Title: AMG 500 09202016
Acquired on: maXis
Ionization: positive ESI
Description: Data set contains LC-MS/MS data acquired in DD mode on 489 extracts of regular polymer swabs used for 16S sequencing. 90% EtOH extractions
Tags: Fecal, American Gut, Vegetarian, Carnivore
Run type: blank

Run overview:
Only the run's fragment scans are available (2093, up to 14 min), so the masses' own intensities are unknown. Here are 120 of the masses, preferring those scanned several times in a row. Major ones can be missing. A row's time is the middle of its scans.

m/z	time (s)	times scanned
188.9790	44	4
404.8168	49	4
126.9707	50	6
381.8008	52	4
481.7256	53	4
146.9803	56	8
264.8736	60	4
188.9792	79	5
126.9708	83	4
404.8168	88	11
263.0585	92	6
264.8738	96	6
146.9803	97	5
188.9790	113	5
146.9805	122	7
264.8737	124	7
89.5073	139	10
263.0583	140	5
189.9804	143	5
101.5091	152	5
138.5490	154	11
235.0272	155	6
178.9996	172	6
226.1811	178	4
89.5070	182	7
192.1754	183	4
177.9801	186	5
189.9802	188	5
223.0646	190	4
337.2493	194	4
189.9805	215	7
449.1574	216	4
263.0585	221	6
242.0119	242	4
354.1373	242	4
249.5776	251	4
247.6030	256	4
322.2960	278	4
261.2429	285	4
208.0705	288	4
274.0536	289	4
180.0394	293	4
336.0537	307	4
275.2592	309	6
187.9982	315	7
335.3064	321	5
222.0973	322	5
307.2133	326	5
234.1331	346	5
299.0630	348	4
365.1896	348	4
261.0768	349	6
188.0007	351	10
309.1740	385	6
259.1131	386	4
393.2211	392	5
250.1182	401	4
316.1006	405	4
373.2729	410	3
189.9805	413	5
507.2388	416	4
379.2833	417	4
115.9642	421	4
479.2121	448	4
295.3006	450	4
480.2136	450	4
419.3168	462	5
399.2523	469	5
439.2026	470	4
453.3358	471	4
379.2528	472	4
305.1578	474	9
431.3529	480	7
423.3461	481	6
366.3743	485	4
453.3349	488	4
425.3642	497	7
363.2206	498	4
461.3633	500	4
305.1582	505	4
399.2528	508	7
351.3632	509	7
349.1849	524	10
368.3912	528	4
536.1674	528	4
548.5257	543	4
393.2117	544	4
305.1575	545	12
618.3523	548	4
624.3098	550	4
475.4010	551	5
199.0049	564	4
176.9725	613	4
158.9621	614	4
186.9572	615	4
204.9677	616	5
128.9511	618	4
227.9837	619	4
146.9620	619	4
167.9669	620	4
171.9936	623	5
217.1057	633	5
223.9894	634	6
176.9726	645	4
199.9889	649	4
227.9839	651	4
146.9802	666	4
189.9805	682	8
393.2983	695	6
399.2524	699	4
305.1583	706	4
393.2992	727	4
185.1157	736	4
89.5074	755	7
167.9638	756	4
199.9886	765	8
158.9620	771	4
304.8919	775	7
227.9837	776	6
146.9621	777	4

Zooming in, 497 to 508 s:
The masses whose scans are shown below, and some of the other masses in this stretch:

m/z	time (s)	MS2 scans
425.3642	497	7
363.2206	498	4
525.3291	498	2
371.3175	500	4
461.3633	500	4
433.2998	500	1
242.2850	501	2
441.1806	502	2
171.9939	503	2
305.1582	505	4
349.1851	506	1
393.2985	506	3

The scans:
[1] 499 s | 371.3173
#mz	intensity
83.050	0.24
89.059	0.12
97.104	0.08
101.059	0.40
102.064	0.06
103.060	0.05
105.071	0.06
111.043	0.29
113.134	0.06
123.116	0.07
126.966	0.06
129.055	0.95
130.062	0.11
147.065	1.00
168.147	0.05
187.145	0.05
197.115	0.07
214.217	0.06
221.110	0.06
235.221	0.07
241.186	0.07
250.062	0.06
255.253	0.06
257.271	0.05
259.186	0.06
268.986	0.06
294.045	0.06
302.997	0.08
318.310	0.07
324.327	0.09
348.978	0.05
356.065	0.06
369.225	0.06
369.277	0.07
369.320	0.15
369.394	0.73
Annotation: Best ion formula, uncertain: C22H43O4+. Confidence 0.89.
Annotated peaks: 147.065 C6H11O4+; 129.055 C6H9O3+; 123.116 C9H15+; 111.043 C6H7O2+; 105.071 C8H9+; 101.059 C5H9O2+; 83.050 C5H7O+

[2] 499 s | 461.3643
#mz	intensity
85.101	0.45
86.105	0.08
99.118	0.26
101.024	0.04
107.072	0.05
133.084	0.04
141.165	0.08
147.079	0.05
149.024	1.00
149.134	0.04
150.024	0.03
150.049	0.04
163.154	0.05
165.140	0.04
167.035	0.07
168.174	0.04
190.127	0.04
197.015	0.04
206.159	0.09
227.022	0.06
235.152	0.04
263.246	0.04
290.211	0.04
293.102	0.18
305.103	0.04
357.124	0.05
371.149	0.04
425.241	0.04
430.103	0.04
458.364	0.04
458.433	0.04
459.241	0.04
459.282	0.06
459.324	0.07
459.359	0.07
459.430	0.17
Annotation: Likely formula C29H48O4 ([M+H]+, ion C29H49O4+). Confidence 0.84.
Annotated peaks: 149.024 C8H5O3+; 85.101 C6H13+

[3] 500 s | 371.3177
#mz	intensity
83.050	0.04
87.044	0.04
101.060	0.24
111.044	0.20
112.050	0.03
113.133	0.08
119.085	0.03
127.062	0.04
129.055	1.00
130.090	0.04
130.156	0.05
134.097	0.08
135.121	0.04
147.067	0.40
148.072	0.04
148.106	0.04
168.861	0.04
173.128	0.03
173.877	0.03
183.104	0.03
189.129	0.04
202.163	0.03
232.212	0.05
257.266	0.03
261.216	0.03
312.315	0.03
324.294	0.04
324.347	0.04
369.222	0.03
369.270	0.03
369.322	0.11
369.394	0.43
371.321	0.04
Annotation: Composition C22H43O4+; not identified further. A better scan would help confirm this. Confidence 0.91.
Annotated peaks: 129.055 C6H9O3+; 111.044 C6H7O2+; 101.060 C5H9O2+

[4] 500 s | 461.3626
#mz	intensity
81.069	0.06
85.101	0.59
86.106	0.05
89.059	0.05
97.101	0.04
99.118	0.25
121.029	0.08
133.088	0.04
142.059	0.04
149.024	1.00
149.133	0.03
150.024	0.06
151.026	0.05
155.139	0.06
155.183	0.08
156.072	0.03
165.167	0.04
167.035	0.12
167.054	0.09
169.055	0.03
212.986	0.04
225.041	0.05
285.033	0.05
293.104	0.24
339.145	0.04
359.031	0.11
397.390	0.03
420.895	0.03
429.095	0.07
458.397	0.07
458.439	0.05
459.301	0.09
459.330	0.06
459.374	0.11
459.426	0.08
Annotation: Likely formula C29H48O4 ([M+H]+, ion C29H49O4+). Confidence 0.85.
Annotated peaks: 149.024 C8H5O3+; 121.029 C7H5O2+; 85.101 C6H13+

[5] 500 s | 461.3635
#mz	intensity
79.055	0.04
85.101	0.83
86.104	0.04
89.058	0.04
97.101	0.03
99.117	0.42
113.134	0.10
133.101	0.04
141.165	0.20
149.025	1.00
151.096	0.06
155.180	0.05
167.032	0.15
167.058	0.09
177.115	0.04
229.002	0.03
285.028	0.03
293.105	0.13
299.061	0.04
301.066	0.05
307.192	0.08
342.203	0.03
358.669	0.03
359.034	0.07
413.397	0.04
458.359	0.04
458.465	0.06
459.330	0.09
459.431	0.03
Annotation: Composition C29H49O4+; not identified further. A better scan would help confirm this.

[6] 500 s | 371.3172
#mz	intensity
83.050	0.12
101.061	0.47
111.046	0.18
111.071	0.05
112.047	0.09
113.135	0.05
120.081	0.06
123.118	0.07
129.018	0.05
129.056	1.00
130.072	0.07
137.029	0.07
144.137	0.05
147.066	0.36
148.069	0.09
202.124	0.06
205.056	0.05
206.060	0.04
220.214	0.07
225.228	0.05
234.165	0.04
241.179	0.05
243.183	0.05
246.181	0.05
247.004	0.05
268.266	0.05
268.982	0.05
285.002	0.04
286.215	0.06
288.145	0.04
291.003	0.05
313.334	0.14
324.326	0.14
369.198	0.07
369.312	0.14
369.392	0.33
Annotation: Composition C22H43O4+; not identified further.

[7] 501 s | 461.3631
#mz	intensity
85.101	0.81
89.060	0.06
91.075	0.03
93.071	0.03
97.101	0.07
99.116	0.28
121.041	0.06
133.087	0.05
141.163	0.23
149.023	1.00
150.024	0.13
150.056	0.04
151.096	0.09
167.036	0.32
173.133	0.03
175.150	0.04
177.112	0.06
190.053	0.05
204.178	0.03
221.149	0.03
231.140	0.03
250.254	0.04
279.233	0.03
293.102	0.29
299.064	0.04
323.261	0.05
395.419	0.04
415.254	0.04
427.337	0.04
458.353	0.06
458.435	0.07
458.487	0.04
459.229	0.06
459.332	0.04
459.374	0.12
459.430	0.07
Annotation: Likely formula C29H48O4 ([M+H]+, ion C29H49O4+). Confidence 0.83. Class: Benzene and substituted derivatives.
Annotated peaks: 151.096 C6H15O4+; 149.023 C8H5O3+; 141.163 C10H21+; 97.101 C7H13+; 85.101 C6H13+

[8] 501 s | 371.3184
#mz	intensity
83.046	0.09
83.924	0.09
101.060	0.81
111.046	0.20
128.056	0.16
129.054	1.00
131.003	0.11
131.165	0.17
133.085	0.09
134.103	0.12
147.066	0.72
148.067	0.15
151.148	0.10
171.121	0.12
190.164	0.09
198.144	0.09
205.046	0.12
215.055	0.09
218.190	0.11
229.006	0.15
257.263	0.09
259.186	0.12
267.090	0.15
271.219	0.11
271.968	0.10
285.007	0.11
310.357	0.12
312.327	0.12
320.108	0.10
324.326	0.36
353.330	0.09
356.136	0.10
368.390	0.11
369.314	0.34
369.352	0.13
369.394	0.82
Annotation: Unknown.

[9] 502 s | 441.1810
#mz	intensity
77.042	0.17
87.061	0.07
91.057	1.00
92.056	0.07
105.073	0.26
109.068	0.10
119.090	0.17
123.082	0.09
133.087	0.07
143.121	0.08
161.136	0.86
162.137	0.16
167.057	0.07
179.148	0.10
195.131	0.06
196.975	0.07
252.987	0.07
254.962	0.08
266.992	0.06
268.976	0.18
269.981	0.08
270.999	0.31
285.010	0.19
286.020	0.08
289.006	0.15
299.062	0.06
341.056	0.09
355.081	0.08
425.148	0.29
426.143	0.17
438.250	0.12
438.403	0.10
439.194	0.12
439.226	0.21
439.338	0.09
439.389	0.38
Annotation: No annotation.

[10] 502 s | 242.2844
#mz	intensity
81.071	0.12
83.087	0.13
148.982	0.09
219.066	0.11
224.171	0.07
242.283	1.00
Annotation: Composition C16H36N+; not identified further.

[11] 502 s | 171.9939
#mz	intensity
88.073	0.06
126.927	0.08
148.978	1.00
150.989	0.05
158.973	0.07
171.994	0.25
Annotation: Likely inorganic or metal-containing ion. A better scan would help confirm this. Confidence 0.78.

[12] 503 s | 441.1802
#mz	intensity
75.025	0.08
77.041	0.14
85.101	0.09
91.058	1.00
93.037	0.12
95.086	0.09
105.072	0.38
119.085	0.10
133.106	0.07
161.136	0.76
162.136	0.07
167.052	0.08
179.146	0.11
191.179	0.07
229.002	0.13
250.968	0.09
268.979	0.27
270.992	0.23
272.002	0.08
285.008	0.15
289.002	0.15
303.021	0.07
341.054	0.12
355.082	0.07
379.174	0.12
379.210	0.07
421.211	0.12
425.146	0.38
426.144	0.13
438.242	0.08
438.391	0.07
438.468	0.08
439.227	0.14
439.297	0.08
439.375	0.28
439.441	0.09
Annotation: Unassigned.

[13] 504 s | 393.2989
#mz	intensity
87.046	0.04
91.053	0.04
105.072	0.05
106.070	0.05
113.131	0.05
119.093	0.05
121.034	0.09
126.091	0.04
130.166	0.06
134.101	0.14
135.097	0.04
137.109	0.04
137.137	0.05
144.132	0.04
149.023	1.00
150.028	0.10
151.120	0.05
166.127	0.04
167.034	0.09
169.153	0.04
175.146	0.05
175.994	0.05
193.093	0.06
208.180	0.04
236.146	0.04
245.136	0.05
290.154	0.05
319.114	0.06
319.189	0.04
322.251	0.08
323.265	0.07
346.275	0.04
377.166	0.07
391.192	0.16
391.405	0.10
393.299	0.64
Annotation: Best ion formula, uncertain: C22H42NaO4+. Another ion of the same compound would help confirm this.

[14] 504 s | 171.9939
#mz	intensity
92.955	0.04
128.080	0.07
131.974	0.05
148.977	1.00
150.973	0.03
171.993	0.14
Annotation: Likely inorganic or metal-containing ion. Confidence 0.80.

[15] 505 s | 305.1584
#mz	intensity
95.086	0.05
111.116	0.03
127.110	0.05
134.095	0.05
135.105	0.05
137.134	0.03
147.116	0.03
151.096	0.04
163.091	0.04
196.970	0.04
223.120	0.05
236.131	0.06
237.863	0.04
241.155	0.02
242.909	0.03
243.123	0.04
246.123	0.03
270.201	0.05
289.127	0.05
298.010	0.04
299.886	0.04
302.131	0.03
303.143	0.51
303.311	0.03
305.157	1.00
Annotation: Not annotated.

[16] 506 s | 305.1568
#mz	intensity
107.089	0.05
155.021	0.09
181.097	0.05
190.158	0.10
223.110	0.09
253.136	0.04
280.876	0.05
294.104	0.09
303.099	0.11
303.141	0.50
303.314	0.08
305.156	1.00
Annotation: Formula candidates: C18H25O2S+ 0.09.

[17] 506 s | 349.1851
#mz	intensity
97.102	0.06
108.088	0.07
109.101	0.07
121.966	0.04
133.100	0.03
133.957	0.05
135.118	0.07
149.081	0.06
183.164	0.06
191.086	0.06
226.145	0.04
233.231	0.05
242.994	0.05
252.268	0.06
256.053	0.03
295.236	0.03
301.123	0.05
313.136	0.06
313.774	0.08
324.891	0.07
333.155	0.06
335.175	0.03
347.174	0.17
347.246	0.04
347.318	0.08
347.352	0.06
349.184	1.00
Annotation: Unassigned.

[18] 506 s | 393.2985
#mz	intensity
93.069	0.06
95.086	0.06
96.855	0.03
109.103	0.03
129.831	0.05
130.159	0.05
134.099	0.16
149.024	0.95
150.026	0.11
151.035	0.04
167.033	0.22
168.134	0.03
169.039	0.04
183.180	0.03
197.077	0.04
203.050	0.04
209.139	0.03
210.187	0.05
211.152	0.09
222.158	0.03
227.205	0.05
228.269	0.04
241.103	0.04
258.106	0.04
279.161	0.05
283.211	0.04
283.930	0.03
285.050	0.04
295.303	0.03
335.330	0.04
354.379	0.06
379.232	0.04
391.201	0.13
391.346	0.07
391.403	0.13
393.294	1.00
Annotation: No confident match or formula.

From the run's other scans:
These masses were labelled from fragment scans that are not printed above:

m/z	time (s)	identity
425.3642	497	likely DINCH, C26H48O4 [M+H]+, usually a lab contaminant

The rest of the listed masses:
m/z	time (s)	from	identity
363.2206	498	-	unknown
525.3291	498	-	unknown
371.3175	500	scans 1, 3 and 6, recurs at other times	tentatively C22H43O4+ (perhaps background, or a peak's tail)
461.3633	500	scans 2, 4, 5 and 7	probably C29H48O4 [M+H]+
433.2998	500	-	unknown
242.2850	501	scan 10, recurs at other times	probably C16H36N+ (perhaps background, or a peak's tail)
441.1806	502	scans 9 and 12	unknown
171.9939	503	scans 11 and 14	probably an inorganic or metal-containing ion
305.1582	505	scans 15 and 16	unknown
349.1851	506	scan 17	unknown
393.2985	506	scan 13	tentatively C22H42NaO4+